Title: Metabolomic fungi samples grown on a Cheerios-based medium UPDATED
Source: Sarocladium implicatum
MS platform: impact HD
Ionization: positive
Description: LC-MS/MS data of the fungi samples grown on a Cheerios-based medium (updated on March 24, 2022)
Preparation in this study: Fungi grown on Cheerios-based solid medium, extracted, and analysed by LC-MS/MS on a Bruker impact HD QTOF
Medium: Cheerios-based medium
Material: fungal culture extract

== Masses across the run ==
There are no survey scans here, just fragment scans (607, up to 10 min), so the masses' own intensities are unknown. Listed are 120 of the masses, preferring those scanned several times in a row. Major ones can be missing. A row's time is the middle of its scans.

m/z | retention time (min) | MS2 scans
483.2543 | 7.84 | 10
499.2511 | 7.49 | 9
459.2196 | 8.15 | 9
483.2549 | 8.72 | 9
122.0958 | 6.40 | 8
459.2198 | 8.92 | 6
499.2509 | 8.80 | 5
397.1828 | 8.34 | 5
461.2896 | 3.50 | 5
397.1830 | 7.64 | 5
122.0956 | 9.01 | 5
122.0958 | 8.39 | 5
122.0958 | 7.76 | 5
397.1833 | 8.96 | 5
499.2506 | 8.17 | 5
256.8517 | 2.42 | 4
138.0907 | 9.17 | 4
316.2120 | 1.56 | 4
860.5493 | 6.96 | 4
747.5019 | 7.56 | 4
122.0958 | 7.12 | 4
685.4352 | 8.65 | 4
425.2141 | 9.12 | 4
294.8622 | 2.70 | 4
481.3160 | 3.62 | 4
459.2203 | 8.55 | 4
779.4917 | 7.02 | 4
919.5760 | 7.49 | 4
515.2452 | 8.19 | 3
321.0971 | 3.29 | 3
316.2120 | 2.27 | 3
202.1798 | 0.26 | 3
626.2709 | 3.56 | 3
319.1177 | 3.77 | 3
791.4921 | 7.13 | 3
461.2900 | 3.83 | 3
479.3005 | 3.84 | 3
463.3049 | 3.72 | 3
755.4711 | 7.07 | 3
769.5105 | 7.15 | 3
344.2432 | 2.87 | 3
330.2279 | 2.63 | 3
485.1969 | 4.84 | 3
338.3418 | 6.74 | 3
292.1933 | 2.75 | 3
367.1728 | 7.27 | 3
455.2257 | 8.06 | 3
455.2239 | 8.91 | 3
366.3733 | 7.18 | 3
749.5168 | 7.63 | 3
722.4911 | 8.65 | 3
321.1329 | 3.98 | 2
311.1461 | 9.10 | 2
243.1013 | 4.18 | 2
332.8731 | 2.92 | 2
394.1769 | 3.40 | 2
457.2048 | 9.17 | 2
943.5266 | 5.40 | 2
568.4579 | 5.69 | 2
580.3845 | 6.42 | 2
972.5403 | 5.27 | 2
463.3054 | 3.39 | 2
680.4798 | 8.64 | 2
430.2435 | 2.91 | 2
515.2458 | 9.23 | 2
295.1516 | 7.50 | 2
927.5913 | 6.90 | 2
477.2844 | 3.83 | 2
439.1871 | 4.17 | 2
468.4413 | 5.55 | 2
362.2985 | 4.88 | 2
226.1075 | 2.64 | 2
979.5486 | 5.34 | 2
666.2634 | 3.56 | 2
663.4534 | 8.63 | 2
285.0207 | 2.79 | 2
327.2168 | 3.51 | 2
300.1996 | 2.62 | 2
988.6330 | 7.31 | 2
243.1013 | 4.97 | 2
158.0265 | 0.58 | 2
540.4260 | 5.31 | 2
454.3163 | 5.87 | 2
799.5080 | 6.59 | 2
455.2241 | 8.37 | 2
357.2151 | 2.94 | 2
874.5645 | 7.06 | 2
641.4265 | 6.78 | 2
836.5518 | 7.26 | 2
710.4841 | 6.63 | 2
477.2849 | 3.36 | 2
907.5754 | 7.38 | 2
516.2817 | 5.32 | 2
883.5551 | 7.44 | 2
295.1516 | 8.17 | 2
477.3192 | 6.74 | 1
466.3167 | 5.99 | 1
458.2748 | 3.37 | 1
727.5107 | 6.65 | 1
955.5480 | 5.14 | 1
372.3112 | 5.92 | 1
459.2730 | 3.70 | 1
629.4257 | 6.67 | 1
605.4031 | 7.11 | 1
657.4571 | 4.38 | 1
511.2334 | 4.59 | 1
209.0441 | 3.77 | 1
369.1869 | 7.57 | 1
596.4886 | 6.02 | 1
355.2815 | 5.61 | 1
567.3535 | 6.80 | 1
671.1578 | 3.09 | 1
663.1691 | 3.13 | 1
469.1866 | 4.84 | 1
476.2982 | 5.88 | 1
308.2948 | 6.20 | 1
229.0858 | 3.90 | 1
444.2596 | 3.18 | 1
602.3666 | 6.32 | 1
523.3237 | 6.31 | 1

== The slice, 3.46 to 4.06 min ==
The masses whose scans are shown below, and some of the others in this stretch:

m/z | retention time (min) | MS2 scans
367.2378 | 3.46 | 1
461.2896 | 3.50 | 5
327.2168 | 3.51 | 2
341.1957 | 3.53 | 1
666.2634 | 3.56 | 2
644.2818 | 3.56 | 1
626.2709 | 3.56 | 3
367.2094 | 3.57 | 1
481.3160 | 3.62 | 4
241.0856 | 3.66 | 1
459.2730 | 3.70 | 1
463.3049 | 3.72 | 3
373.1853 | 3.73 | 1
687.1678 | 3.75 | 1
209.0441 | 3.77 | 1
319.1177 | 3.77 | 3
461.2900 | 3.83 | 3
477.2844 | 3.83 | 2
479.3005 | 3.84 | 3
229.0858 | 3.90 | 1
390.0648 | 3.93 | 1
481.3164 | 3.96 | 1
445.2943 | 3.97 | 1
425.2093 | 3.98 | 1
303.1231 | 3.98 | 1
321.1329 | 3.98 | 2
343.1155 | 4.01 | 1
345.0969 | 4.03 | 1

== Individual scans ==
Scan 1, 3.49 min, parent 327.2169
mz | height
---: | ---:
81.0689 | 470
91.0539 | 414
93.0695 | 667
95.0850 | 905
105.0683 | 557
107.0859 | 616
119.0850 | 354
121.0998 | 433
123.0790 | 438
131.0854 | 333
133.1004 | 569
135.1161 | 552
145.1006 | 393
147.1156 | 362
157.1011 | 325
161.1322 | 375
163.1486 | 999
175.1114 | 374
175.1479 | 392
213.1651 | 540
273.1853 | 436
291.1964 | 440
C18H31O5+; most likely C18H30O5 as [M+H]+. No structure assigned.
Structure candidates for C18H30O5 [M+H]+, most likely first:
- CC1C(O)C=C2CCCCC2C1CCC(O)CC(O)CC(=O)O, p=0.12
- 3,5-dihydroxy-12-(6-methyloxan-2-yl)dodeca-6,9-dienoic acid, CC1CCCC(CCC=CCC=CC(O)CC(O)CC(=O)O)O1, p=0.05
- other, p=0.83
Fragment ions:
- 291.1964 C18H27O3+ (loss of 2 H2O)
- 273.1853 C18H25O2+ (loss of 3 H2O)
- 175.1479 C13H19+ (loss of C5H12O5)
- 175.1114 C12H15O+
- 163.1486 C12H19+ (loss of C6H12O5)
- 161.1322 C12H17+ (loss of C6H14O5)
- 157.1011 C12H13+
- 147.1156 C11H15+ (loss of C7H16O5)
- 145.1006 C11H13+
- 135.1161 C10H15+ (loss of C8H16O5)
- 133.1004 C10H13+ (loss of C8H18O5)
- 131.0854 C10H11+
- 121.0998 C9H13+
- 119.0850 C9H11+
- 107.0859 C8H11+
- 105.0683 C8H9+
- 95.0850 C7H11+
- 93.0695 C7H9+
- 91.0539 C7H7+
- 81.0689 C6H9+

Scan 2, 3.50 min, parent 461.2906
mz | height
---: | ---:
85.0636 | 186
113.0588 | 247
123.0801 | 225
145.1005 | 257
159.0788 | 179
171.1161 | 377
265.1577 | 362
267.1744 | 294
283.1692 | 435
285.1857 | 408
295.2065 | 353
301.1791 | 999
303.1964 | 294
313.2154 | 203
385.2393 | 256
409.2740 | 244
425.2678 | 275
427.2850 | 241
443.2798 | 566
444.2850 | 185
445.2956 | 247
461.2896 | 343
Ion formula C27H41O6+; adduct and structure open.
Fragment ions:
- 461.2896 C27H41O6+ (precursor)
- 443.2798 C27H39O5+ (loss of H2O)
- 425.2678 C27H37O4+ (loss of 2 H2O)
- 313.2154 C21H29O2+ (loss of C6H12O4)
- 303.1964 C19H27O3+ (loss of C8H14O3)
- 301.1791 C19H25O3+ (loss of C8H16O3)
- 295.2065 C21H27O+ (loss of C6H14O5)
- 285.1857 C19H25O2+ (loss of C8H16O4)
- 283.1692 C19H23O2+ (loss of C8H18O4)
- 267.1744 C19H23O+ (loss of C8H18O5)
- 171.1161 C13H15+
- 159.0788 C11H11O+
- 145.1005 C11H13+
- 113.0588 C6H9O2+
- 85.0636 C5H9O+

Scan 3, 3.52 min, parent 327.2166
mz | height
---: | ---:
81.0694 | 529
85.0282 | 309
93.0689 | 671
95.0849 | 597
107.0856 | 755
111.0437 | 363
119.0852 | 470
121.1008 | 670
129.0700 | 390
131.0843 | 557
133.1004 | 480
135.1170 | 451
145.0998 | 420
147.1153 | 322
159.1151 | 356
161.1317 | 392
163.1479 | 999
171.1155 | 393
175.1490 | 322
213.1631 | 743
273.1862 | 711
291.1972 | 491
C18H31O5+; most likely C18H30O5 as [M+H]+. No structure assigned.
Structure candidates for C18H30O5 [M+H]+, most likely first:
- CC1C(O)C=C2CCCCC2C1CCC(O)CC(O)CC(=O)O, p=0.12
- 3,5-dihydroxy-12-(6-methyloxan-2-yl)dodeca-6,9-dienoic acid, CC1CCCC(CCC=CCC=CC(O)CC(O)CC(=O)O)O1, p=0.05
- other, p=0.83
Fragment ions:
- 213.1631 C16H21+
- 171.1155 C13H15+
- 163.1479 C12H19+ (loss of C6H12O5)
- 161.1317 C12H17+ (loss of C6H14O5)
- 159.1151 C12H15+
- 147.1153 C11H15+ (loss of C7H16O5)
- 145.0998 C11H13+
- 135.1170 C10H15+ (loss of C8H16O5)
- 133.1004 C10H13+ (loss of C8H18O5)
- 131.0843 C10H11+
- 129.0700 C10H9+
- 121.1008 C9H13+
- 119.0852 C9H11+
- 111.0437 C6H7O2+
- 107.0856 C8H11+
- 95.0849 C7H11+
- 93.0689 C7H9+
- 85.0282 C4H5O2+
- 81.0694 C6H9+

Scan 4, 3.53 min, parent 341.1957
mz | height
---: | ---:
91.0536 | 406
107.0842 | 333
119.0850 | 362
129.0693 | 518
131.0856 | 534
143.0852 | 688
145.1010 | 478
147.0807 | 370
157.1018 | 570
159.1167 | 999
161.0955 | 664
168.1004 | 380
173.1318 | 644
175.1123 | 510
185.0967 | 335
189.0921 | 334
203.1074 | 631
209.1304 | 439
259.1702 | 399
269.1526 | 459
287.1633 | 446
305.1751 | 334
C18H29O6+; most likely C18H28O6 as [M+H]+. No structure assigned.
Fragment ions:
- 305.1751 C18H25O4+ (loss of 2 H2O)
- 287.1633 C18H23O3+ (loss of 3 H2O)
- 269.1526 C18H21O2+
- 259.1702 C17H23O2+
- 209.1304 C16H17+
- 185.0967 C13H13O+
- 175.1123 C12H15O+ (loss of C6H14O5)
- 173.1318 C13H17+ (loss of C5H12O6)
- 161.0955 C11H13O+ (loss of C7H16O5)
- 159.1167 C12H15+ (loss of C6H14O6)
- 157.1018 C12H13+
- 147.0807 C10H11O+ (loss of C8H18O5)
- 145.1010 C11H13+ (loss of C7H16O6)
- 143.0852 C11H11+
- 131.0856 C10H11+
- 129.0693 C10H9+
- 119.0850 C9H11+
- 107.0842 C8H11+
- 91.0536 C7H7+

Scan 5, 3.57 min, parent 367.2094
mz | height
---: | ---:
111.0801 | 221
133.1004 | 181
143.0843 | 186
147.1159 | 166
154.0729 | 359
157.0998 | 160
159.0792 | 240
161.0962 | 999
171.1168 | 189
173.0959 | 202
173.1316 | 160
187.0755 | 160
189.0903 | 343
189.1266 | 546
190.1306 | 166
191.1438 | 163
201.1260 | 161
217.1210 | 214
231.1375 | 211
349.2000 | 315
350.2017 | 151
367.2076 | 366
Ion formula probably C18H32NaO6+. The call may need more than this one scan.
Fragment ions:
- 367.2076 C18H32NaO6+ (precursor)
- 349.2000 C18H30NaO5+ (loss of H2O)
- 231.1375 C15H19O2+
- 201.1260 C14H17O+
- 191.1438 C13H19O+
- 189.1266 C13H17O+
- 189.0903 C12H13O2+
- 187.0755 C12H11O2+
- 173.1316 C13H17+
- 173.0959 C12H13O+
- 171.1168 C13H15+
- 161.0962 C11H13O+
- 159.0792 C11H11O+
- 157.0998 C12H13+
- 147.1159 C11H15+
- 143.0843 C11H11+
- 133.1004 C10H13+
- 111.0801 C7H11O+

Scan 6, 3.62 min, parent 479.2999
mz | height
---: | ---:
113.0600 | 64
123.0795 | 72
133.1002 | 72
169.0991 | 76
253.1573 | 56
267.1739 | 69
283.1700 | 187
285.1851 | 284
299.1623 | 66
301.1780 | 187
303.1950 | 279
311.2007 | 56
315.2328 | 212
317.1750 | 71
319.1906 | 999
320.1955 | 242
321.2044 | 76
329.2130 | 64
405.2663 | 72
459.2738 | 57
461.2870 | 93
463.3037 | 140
Ion formula probably C27H43O7+.
Fragment ions:
- 461.2870 C27H41O6+ (loss of H2O)
- 321.2044 C19H29O4+ (loss of C8H14O3)
- 319.1906 C19H27O4+ (loss of C8H16O3)
- 317.1750 C19H25O4+ (loss of C8H18O3)
- 315.2328 C21H31O2+ (loss of C6H12O5)
- 303.1950 C19H27O3+ (loss of C8H16O4)
- 301.1780 C19H25O3+ (loss of C8H18O4)
- 285.1851 C19H25O2+ (loss of C8H18O5)
- 253.1573 C18H21O+
- 133.1002 C10H13+
- 113.0600 C6H9O2+

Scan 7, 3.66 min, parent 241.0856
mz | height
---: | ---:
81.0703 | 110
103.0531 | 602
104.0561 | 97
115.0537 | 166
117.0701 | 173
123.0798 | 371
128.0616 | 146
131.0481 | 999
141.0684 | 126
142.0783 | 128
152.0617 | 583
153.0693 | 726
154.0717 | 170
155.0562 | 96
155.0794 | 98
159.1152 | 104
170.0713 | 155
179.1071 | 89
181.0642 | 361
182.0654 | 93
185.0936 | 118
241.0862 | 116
C15H13O3+; most likely C15H12O3 as [M+H]+. No structure assigned.
Fragment ions:
- 241.0862 C15H13O3+ (precursor)
- 181.0642 C13H9O+ (loss of C2H4O2)
- 170.0713 C12H10O+•
- 153.0693 C12H9+ (loss of C3H4O3)
- 152.0617 C12H8+•
- 142.0783 C11H10+•
- 141.0684 C11H9+ (loss of C4H4O3)
- 131.0481 C9H7O+ (loss of C6H6O2)
- 128.0616 C10H8+•
- 117.0701 C9H9+ (loss of C6H4O3)
- 115.0537 C9H7+ (loss of C6H6O3)
- 103.0531 C8H7+ (loss of C7H6O3)

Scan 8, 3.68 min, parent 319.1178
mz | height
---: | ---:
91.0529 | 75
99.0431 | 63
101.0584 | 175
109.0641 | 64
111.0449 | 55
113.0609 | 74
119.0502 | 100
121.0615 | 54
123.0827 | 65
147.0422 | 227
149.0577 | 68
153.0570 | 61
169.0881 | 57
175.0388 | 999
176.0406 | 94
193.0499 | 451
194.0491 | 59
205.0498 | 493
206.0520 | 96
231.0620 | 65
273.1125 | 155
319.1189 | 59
C17H19O6+; most likely C17H18O6 as [M+H]+. No structure assigned.
Structure candidates for C17H18O6 [M+H]+, most likely first:
- CC(=CCc1c(O)c2c(c(C)c1C=O)COC2=O)CCC(=O)O, p=0.10
- other, p=0.90
Fragment ions:
- 319.1189 C17H19O6+ (precursor)
- 273.1125 C16H17O4+ (loss of CH2O2)
- 205.0498 C11H9O4+ (loss of C6H10O2)
- 193.0499 C10H9O4+ (loss of C7H10O2)
- 175.0388 C10H7O3+ (loss of C7H12O3)
- 109.0641 C7H9O+
- 101.0584 C5H9O2+
- 99.0431 C5H7O2+
- 91.0529 C7H7+

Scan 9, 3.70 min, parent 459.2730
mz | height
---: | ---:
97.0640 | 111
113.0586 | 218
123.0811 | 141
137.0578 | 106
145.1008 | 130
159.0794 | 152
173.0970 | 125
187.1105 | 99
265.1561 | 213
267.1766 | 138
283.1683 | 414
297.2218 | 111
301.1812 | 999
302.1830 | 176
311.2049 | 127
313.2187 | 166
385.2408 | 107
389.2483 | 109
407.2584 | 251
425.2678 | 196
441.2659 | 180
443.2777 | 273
Ion formula probably C27H39O6+.

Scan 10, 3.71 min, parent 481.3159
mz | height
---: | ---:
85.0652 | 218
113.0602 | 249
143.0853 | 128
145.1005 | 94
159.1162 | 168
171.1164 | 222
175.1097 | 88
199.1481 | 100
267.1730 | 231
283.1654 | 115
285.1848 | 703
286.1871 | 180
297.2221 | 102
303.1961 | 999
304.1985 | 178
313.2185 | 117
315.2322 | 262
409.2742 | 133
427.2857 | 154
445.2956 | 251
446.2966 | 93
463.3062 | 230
C27H45O7+; most likely C27H44O7 as [M+H]+. No structure assigned.
Fragment ions:
- 463.3062 C27H43O6+ (loss of H2O)
- 445.2956 C27H41O5+ (loss of 2 H2O)
- 427.2857 C27H39O4+ (loss of 3 H2O)
- 409.2742 C27H37O3+
- 315.2322 C21H31O2+ (loss of C6H14O5)
- 303.1961 C19H27O3+ (loss of C8H18O4)
- 199.1481 C15H19+
- 171.1164 C13H15+
- 159.1162 C12H15+
- 145.1005 C11H13+
- 143.0853 C11H11+
- 113.0602 C6H9O2+
- 85.0652 C5H9O+

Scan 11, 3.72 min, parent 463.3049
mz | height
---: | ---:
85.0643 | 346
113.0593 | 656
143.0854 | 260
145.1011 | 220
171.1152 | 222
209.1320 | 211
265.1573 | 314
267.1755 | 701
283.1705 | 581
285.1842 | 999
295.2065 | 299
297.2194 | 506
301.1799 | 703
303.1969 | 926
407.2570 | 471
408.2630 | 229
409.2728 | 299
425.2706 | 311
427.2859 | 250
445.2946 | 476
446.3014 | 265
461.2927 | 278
C27H43O6+; most likely C27H42O6 as [M+H]+. No structure assigned. Likely class: Steroids and steroid derivatives.
Fragment ions:
- 446.3014 C27H42O5+•
- 445.2946 C27H41O5+ (loss of H2O)
- 427.2859 C27H39O4+ (loss of 2 H2O)
- 409.2728 C27H37O3+ (loss of 3 H2O)
- 301.1799 C19H25O3+ (loss of C8H18O3)
- 297.2194 C21H29O+ (loss of C6H14O5)
- 285.1842 C19H25O2+ (loss of C8H18O4)
- 209.1320 C16H17+
- 171.1152 C13H15+
- 145.1011 C11H13+
- 143.0854 C11H11+
- 113.0593 C6H9O2+
- 85.0643 C5H9O+

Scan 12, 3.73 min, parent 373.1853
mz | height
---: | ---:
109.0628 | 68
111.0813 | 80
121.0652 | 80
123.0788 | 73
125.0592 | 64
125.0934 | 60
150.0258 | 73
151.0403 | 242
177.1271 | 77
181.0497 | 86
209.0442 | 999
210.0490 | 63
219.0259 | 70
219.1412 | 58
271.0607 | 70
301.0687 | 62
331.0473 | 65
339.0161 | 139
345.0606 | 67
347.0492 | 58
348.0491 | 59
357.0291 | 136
Small ions: 121.0652 C8H9O+.

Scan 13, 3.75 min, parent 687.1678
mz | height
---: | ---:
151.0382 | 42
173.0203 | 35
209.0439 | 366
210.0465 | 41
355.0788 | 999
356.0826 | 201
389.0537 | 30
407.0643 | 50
Ion formula C34H32NaO14+; adduct and structure open.
Fragment ions:
- 209.0439 C10H9O5+
- 151.0382 C8H7O3+

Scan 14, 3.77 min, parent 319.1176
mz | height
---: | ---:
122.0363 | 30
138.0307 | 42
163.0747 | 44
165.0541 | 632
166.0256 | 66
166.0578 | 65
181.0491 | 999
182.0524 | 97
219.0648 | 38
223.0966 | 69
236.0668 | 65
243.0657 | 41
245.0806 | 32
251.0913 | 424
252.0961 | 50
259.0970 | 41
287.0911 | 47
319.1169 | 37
[M+H]+ of Dechlorogriseofulvin (C17H18O6); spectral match. COC1=CC(=O)CC(C)C12Oc1cc(OC)cc(OC)c1C2=O.
Fragment ions:
- 319.1169 C17H19O6+ (precursor)
- 287.0911 C16H15O5+ (loss of CH4O)
- 259.0970 C15H15O4+ (loss of C2H4O2)
- 251.0913 C13H15O5+ (loss of C4H4O)
- 245.0806 C14H13O4+ (loss of C3H6O2)
- 243.0657 C14H11O4+ (loss of C3H8O2)
- 223.0966 C12H15O4+ (loss of C5H4O2)
- 219.0648 C12H11O4+ (loss of C5H8O2)
- 181.0491 C9H9O4+ (loss of C8H10O2)
- 165.0541 C9H9O3+ (loss of C8H10O3)
- 163.0747 C10H11O2+ (loss of C7H8O4)

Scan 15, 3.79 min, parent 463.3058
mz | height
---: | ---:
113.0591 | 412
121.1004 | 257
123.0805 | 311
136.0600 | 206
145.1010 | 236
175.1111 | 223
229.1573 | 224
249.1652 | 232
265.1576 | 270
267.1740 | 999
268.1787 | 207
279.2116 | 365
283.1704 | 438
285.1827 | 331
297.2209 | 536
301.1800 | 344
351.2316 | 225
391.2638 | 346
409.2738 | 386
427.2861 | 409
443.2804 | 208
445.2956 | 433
Ion formula probably C27H43O6+. Likely class: Steroids and steroid derivatives.
Structure candidates for C27H42O6 [M+H]+, most likely first:
- Podecdysone B, CC(C)(O)CCC(O)C(C)(O)C1CC=C2C3=C(CCC21C)C1(C)CC(O)C(O)CC1C(=O)C3, p=0.12
- CC(C)(O)CCC(O)C(C)(O)C1CCC2(C)C1=CCC1C2=CC(=O)C2CC(O)C(O)CC21C, p=0.03
- other, p=0.85
Fragment ions:
- 445.2956 C27H41O5+ (loss of H2O)
- 409.2738 C27H37O3+ (loss of 3 H2O)
- 391.2638 C27H35O2+
- 351.2316 C24H31O2+
- 301.1800 C19H25O3+ (loss of C8H18O3)
- 297.2209 C21H29O+ (loss of C6H14O5)
- 285.1827 C19H25O2+ (loss of C8H18O4)
- 229.1573 C16H21O+
- 175.1111 C12H15O+
- 145.1010 C11H13+
- 121.1004 C9H13+
- 113.0591 C6H9O2+

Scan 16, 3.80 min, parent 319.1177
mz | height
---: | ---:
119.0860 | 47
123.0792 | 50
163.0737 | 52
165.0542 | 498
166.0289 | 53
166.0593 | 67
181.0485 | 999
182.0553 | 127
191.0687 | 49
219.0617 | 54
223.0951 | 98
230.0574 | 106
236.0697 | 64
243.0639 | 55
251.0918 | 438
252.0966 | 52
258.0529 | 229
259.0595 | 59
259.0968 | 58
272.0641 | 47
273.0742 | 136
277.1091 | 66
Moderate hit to Dechlorogriseofulvin, COC1=CC(=O)CC(C)C12Oc1cc(OC)cc(OC)c1C2=O; C17H18O6 as [M+H]+. The formula is firmer than the structure.
Fragment ions:
- 273.0742 C15H13O5+ (loss of C2H6O)
- 259.0968 C15H15O4+ (loss of C2H4O2)
- 251.0918 C13H15O5+ (loss of C4H4O)
- 243.0639 C14H11O4+ (loss of C3H8O2)
- 223.0951 C12H15O4+ (loss of C5H4O2)
- 191.0687 C11H11O3+ (loss of C6H8O3)
- 181.0485 C9H9O4+ (loss of C8H10O2)
- 165.0542 C9H9O3+ (loss of C8H10O3)
- 163.0737 C10H11O2+ (loss of C7H8O4)

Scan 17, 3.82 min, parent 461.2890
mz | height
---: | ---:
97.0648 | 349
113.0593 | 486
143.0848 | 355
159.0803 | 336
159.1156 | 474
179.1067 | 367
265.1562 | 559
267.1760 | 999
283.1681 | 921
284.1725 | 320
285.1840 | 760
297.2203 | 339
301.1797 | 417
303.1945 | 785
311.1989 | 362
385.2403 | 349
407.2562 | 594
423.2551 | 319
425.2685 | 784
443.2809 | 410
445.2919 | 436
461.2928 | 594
Precursor loses 2 H2O to 425.2685, 3 H2O to 407.2562. Small ions: 143.0848 C11H11+.

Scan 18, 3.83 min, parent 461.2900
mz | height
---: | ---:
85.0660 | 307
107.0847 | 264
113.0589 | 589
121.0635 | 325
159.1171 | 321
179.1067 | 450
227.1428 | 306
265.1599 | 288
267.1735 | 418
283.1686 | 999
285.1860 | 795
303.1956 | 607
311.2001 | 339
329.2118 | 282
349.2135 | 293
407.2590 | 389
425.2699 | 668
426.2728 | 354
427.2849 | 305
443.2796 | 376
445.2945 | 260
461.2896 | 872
Ion formula C27H41O6+; adduct and structure open.
Structure candidates for C27H40O6 [M+H]+, most likely first:
- CC1COC2(OC3CC4C5CC(=O)C6CC(O)C(O)CC6(C)C5CCC4(C)C3C2C)C(=O)C1, p=0.10
- other, p=0.90
Fragment ions:
- 461.2896 C27H41O6+ (precursor)
- 443.2796 C27H39O5+ (loss of H2O)
- 426.2728 C27H38O4+•
- 425.2699 C27H37O4+ (loss of 2 H2O)
- 407.2590 C27H35O3+ (loss of 3 H2O)
- 349.2135 C24H29O2+
- 329.2118 C21H29O3+ (loss of C6H12O3)
- 311.2001 C21H27O2+ (loss of C6H14O4)
- 303.1956 C19H27O3+ (loss of C8H14O3)
- 285.1860 C19H25O2+ (loss of C8H16O4)
- 283.1686 C19H23O2+ (loss of C8H18O4)
- 267.1735 C19H23O+ (loss of C8H18O5)
- 227.1428 C16H19O+
- 179.1067 C11H15O2+
- 159.1171 C12H15+
- 121.0635 C8H9O+
- 113.0589 C6H9O2+
- 107.0847 C8H11+

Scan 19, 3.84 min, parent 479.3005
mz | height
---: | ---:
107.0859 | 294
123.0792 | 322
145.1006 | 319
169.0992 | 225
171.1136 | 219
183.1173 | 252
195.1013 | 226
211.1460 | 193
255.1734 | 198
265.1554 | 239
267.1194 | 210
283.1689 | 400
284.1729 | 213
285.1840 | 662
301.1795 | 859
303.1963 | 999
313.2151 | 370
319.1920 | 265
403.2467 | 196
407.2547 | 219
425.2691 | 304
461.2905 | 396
Ion formula probably C27H43O7+. Likely class: Steroids and steroid derivatives.
Fragment ions:
- 461.2905 C27H41O6+ (loss of H2O)
- 425.2691 C27H37O4+ (loss of 3 H2O)
- 407.2547 C27H35O3+
- 403.2467 C24H35O5+ (loss of C3H8O2)
- 313.2151 C21H29O2+ (loss of C6H14O5)
- 303.1963 C19H27O3+ (loss of C8H16O4)
- 301.1795 C19H25O3+ (loss of C8H18O4)
- 285.1840 C19H25O2+ (loss of C8H18O5)
- 255.1734 C18H23O+
- 211.1460 C16H19+
- 195.1013 C11H15O3+
- 183.1173 C14H15+
- 145.1006 C11H13+
- 107.0859 C8H11+

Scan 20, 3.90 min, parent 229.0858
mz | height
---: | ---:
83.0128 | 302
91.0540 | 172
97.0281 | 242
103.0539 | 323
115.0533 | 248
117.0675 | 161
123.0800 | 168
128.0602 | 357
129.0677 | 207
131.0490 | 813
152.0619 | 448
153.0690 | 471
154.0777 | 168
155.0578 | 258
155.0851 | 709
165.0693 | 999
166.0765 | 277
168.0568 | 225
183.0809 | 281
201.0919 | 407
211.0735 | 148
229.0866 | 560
Ion formula C14H13O3+; adduct and structure open.
Fragment ions:
- 229.0866 C14H13O3+ (precursor)
- 211.0735 C14H11O2+ (loss of H2O)
- 183.0809 C13H11O+ (loss of CH2O2)
- 168.0568 C12H8O+•
- 166.0765 C13H10+•
- 165.0693 C13H9+ (loss of CH2O2 + H2O)
- 155.0851 C12H11+ (loss of C2H2O3)
- 154.0777 C12H10+•
- 153.0690 C12H9+ (loss of C2H4O3)
- 152.0619 C12H8+•
- 131.0490 C9H7O+ (loss of C5H6O2)
- 115.0533 C9H7+ (loss of C5H6O3)
- 103.0539 C8H7+ (loss of C6H6O3)
- 97.0281 C5H5O2+ (loss of C9H8O)
- 91.0540 C7H7+ (loss of C7H6O3)
- 83.0128 C4H3O2+ (loss of C10H10O)

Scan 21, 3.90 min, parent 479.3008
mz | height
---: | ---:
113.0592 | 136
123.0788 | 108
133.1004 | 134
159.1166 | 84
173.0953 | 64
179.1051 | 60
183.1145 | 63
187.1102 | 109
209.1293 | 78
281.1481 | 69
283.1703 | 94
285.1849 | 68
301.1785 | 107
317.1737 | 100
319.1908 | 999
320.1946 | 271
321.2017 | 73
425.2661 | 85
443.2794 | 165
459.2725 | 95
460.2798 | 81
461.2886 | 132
Ion formula probably C27H43O7+.
Structure candidates for C27H42O7 [M+H]+, most likely first:
- CC(C)(O)CCC(=O)C(C)(O)C1CCC2(O)C3=CC(=O)C4CC(O)C(O)CC4(C)C3CCC12C, p=0.14
- other, p=0.86
Fragment ions:
- 461.2886 C27H41O6+ (loss of H2O)
- 443.2794 C27H39O5+ (loss of 2 H2O)
- 425.2661 C27H37O4+ (loss of 3 H2O)
- 319.1908 C19H27O4+ (loss of C8H16O3)
- 317.1737 C19H25O4+ (loss of C8H18O3)
- 301.1785 C19H25O3+ (loss of C8H18O4)
- 285.1849 C19H25O2+ (loss of C8H18O5)
- 187.1102 C13H15O+
- 179.1051 C11H15O2+
- 173.0953 C12H13O+
- 159.1166 C12H15+
- 133.1004 C10H13+
- 113.0592 C6H9O2+

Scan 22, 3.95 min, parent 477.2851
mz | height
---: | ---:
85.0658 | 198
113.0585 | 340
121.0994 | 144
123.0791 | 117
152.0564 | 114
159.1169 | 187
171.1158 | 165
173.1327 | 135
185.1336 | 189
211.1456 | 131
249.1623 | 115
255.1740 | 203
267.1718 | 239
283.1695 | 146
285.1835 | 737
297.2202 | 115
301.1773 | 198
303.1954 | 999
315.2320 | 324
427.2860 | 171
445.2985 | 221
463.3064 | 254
Ion formula probably C27H41O7+.
Structure candidates for C27H40O7 [M+H]+, most likely first:
- CC(=O)OC1CCC2(C)C(C1)CC(OC(C)=O)C1C2CC(OC(C)=O)C2(C)C(C(C)=O)CCC12, p=0.07
- CC(=O)OCCC(C)(C)C(=O)OC1CC(C)C=C2C=CC(C)C(CCC3CC(O)CC(=O)O3)C21, p=0.06
- other, p=0.87
Fragment ions:
- 315.2320 C21H31O2+ (loss of C6H10O5)
- 303.1954 C19H27O3+ (loss of C8H14O4)
- 301.1773 C19H25O3+ (loss of C8H16O4)
- 297.2202 C21H29O+ (loss of C6H12O6)
- 285.1835 C19H25O2+ (loss of C8H16O5)
- 283.1695 C19H23O2+ (loss of C8H18O5)
- 267.1718 C19H23O+
- 255.1740 C18H23O+
- 249.1623 C19H21+
- 173.1327 C13H17+
- 171.1158 C13H15+
- 159.1169 C12H15+
- 113.0585 C6H9O2+

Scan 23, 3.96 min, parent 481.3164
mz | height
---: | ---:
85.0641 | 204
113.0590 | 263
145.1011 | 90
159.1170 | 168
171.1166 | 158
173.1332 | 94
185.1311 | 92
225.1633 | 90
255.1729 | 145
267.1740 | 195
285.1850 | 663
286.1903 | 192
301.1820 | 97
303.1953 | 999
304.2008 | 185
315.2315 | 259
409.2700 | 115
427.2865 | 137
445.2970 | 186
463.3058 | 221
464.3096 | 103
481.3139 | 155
C27H45O7+; most likely C27H44O7 as [M+H]+. No structure assigned.
Fragment ions:
- 481.3139 C27H45O7+ (precursor)
- 463.3058 C27H43O6+ (loss of H2O)
- 409.2700 C27H37O3+
- 315.2315 C21H31O2+ (loss of C6H14O5)
- 303.1953 C19H27O3+ (loss of C8H18O4)
- 255.1729 C18H23O+
- 225.1633 C17H21+
- 185.1311 C14H17+
- 173.1332 C13H17+
- 171.1166 C13H15+
- 159.1170 C12H15+
- 145.1011 C11H13+
- 113.0590 C6H9O2+
- 85.0641 C5H9O+

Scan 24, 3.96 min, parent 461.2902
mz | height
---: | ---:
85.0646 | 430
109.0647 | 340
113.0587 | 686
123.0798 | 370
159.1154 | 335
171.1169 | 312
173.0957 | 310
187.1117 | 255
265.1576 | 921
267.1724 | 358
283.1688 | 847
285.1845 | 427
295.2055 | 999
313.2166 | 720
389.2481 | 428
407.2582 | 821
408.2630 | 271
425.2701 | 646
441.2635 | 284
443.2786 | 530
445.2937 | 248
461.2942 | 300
Ion formula C27H41O6+; adduct and structure open.
Fragment ions:
- 443.2786 C27H39O5+ (loss of H2O)
- 425.2701 C27H37O4+ (loss of 2 H2O)
- 407.2582 C27H35O3+ (loss of 3 H2O)
- 389.2481 C27H33O2+
- 313.2166 C21H29O2+ (loss of C6H12O4)
- 295.2055 C21H27O+ (loss of C6H14O5)
- 285.1845 C19H25O2+ (loss of C8H16O4)
- 283.1688 C19H23O2+ (loss of C8H18O4)
- 267.1724 C19H23O+ (loss of C8H18O5)
- 187.1117 C13H15O+
- 173.0957 C12H13O+
- 171.1169 C13H15+
- 159.1154 C12H15+
- 113.0587 C6H9O2+
- 109.0647 C7H9O+
- 85.0646 C5H9O+

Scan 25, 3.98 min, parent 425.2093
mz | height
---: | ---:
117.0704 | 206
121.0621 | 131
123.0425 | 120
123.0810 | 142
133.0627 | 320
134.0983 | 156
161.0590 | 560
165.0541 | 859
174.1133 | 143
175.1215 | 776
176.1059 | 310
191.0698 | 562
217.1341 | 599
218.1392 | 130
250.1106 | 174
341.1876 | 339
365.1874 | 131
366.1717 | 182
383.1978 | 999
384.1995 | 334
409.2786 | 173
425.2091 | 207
Tentative: Brasiliamide D (C24H28N2O5, [M+H]+), COc1cc(CC2CN(C(C)=O)C(Cc3ccccc3)CN2C(C)=O)cc2c1OCO2, or a close isomer.
Fragment ions:
- 425.2091 C24H29N2O5+ (precursor)
- 383.1978 C22H27N2O4+ (loss of C2H2O)
- 365.1874 C22H25N2O3+ (loss of C2H4O2)
- 250.1106 C16H14N2O+•
- 217.1341 C13H17N2O+
- 191.0698 C11H11O3+
- 176.1059 C11H14NO+
- 175.1215 C11H15N2+
- 174.1133 C11H14N2+•
- 165.0541 C9H9O3+
- 161.0590 C10H9O2+
- 117.0704 C9H9+

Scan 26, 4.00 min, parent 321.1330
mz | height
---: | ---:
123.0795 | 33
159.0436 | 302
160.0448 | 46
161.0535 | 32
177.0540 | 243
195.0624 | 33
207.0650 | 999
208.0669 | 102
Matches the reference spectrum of mycophenolic acid. Formula C17H20O6, ion [M+H]+, structure C(C=C(C)CCC(=O)O)c1c(O)c2c(c(C)c1OC)COC2=O.
Fragment ions:
- 207.0650 C11H11O4+ (piece *Cc1c(O)c2c(c(C)c1OC)COC2=O)
- 177.0540 C10H9O3+ (loss of C7H12O3)
- 159.0436 C10H7O2+ (loss of C7H14O4)

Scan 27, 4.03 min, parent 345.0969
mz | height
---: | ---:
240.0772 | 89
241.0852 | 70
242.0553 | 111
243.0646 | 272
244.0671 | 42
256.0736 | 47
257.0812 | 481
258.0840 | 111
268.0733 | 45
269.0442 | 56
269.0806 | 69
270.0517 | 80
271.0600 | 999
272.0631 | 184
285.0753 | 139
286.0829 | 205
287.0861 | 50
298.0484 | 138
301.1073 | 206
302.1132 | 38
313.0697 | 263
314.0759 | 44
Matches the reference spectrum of Trypacidin. Formula C18H16O7, ion [M+H]+, structure COC(=O)C1=CC(=O)C=C(OC)C12Oc1cc(C)cc(OC)c1C2=O.
Fragment ions:
- 313.0697 C17H13O6+ (loss of CH4O)
- 301.1073 C17H17O5+ (loss of CO2)
- 298.0484 C16H10O6+•
- 286.0829 C16H14O5+•
- 285.0753 C16H13O5+ (piece *C1=CC(=O)C=C(OC)C12Oc1cc(C)cc(OC)c1C2=O)
- 271.0600 C15H11O5+ (loss of C3H6O2)
- 269.0806 C16H13O4+ (loss of C2H4O3)
- 269.0442 C15H9O5+ (loss of C3H8O2)
- 257.0812 C15H13O4+ (loss of C3H4O3)
- 243.0646 C14H11O4+ (loss of C4H6O3)
- 242.0553 C14H10O4+•
- 241.0852 C15H13O3+ (loss of C3H4O4)

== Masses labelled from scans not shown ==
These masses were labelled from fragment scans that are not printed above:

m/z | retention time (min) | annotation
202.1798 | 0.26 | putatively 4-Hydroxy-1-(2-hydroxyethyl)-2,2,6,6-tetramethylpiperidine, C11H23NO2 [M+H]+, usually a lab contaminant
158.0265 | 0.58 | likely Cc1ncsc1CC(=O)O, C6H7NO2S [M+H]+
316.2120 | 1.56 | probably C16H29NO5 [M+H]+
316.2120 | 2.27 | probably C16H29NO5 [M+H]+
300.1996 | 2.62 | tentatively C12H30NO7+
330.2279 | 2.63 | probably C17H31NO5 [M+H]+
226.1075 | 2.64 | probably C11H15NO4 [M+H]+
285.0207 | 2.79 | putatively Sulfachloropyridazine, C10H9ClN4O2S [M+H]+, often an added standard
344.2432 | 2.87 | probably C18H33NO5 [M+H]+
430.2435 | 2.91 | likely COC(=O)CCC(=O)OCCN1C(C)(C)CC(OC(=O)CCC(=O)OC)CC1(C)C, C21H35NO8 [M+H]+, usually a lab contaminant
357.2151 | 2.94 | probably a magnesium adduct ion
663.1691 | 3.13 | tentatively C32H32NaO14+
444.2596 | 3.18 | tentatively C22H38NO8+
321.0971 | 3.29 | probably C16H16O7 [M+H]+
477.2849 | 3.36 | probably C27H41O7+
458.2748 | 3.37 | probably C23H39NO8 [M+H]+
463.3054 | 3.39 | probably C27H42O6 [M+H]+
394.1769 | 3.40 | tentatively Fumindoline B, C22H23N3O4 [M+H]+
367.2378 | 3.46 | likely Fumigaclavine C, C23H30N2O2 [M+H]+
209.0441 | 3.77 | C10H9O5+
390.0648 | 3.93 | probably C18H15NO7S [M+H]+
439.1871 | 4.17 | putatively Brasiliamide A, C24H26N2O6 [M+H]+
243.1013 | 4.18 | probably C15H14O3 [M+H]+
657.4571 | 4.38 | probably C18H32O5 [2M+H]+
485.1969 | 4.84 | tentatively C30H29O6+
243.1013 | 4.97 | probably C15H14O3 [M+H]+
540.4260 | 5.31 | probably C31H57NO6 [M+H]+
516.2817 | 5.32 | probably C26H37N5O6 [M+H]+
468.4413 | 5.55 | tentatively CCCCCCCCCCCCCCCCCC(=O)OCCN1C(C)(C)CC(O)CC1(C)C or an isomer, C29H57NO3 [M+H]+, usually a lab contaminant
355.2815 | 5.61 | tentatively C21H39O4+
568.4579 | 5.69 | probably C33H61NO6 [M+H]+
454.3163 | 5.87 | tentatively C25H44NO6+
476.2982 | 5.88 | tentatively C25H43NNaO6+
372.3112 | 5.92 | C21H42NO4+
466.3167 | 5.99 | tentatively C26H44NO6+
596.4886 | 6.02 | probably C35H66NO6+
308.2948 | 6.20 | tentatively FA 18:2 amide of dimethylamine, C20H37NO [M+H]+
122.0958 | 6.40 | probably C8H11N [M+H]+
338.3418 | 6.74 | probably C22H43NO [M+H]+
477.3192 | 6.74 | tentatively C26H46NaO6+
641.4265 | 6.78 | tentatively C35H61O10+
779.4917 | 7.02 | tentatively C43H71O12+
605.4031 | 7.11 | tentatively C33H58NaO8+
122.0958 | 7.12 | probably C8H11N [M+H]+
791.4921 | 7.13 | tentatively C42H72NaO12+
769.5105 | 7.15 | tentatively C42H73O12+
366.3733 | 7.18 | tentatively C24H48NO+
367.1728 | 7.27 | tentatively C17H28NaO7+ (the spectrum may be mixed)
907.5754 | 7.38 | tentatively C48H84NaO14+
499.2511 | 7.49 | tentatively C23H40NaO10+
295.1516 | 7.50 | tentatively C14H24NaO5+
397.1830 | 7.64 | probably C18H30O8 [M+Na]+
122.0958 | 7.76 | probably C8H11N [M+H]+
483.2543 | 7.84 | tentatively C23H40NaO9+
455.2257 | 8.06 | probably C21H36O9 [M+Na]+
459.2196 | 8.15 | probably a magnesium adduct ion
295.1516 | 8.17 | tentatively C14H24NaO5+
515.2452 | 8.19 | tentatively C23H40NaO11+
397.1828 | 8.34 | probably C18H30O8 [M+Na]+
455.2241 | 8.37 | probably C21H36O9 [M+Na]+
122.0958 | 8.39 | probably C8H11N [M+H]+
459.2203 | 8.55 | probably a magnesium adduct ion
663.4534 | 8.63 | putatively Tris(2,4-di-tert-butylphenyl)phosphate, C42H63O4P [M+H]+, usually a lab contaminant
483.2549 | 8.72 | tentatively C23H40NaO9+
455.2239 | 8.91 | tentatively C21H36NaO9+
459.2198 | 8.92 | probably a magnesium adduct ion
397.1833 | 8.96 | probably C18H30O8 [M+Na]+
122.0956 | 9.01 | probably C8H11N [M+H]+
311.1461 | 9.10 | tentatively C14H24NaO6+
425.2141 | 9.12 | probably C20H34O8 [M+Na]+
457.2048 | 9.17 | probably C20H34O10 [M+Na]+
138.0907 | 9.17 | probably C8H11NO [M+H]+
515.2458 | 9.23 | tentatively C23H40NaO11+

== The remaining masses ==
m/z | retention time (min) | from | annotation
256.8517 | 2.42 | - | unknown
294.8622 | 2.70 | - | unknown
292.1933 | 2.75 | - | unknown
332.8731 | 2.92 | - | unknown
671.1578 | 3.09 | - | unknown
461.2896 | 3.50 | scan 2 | C27H41O6+
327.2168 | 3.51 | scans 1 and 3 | probably C18H30O5 [M+H]+
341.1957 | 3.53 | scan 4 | probably C18H28O6 [M+H]+
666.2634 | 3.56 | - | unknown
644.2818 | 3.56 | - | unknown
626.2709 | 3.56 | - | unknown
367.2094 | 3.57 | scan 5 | tentatively C18H32NaO6+
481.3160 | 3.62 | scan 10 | probably C27H44O7 [M+H]+
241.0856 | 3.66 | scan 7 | probably C15H12O3 [M+H]+
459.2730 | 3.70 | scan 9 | tentatively C27H39O6+
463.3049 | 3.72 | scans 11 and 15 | probably C27H42O6 [M+H]+
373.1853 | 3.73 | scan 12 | unknown
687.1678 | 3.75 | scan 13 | C34H32NaO14+
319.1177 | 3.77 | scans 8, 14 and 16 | putatively Dechlorogriseofulvin, C17H18O6 [M+H]+
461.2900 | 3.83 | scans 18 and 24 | C27H41O6+
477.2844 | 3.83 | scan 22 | tentatively C27H41O7+
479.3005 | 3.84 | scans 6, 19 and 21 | tentatively C27H43O7+
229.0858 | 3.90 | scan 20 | C14H13O3+
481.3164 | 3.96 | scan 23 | probably C27H44O7 [M+H]+
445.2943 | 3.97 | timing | probably [M+H-2H2O]+ of the molecule that gives 481.3164 (C27H44O7)
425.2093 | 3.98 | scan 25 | tentatively Brasiliamide D or an isomer, C24H28N2O5 [M+H]+
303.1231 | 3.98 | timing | probably [M+H-H2O]+ of the molecule that gives 321.1329 (putatively mycophenolic acid)
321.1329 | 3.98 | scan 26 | putatively mycophenolic acid, C17H20O6 [M+H]+
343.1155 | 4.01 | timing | probably [M+Na]+ of the molecule that gives 321.1329 (putatively mycophenolic acid)
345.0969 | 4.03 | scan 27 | putatively Trypacidin, C18H16O7 [M+H]+
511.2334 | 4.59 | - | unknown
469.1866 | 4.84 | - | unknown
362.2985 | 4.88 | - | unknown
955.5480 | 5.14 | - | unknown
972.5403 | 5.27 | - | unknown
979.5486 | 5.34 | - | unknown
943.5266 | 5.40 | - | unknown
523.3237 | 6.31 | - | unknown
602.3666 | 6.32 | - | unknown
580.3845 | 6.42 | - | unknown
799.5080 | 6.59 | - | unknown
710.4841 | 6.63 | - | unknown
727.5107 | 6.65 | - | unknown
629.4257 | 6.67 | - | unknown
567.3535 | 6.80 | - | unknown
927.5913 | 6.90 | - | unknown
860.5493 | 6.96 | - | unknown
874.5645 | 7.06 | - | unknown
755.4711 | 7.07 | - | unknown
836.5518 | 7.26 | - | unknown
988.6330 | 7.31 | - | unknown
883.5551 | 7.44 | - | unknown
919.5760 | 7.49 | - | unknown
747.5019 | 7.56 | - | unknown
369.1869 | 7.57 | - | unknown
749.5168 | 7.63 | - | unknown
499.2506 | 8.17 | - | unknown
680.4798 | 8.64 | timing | probably [M+NH4]+ of the molecule that gives 663.4534 (putatively Tris(2,4-di-tert-butylphenyl)phosphate), usually a lab contaminant
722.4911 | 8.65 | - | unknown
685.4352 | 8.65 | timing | probably [M+Na]+ of the molecule that gives 663.4534 (putatively Tris(2,4-di-tert-butylphenyl)phosphate), usually a lab contaminant
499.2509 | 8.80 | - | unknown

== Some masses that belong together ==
- At 3.96 min, 2 masses probably come from one molecule, C27H44O7: 481.3164 [M+H]+ and 445.2943 [M+H-2H2O]+.
- At 3.98 min, 3 masses probably come from one molecule, putatively mycophenolic acid (C17H20O6): 321.1329 [M+H]+, 343.1155 [M+Na]+ and 303.1231 [M+H-H2O]+.
- At 8.63 min, 3 masses probably come from one molecule, putatively Tris(2,4-di-tert-butylphenyl)phosphate (C42H63O4P), usually a lab contaminant: 663.4534 [M+H]+, 685.4352 [M+Na]+ and 680.4798 [M+NH4]+.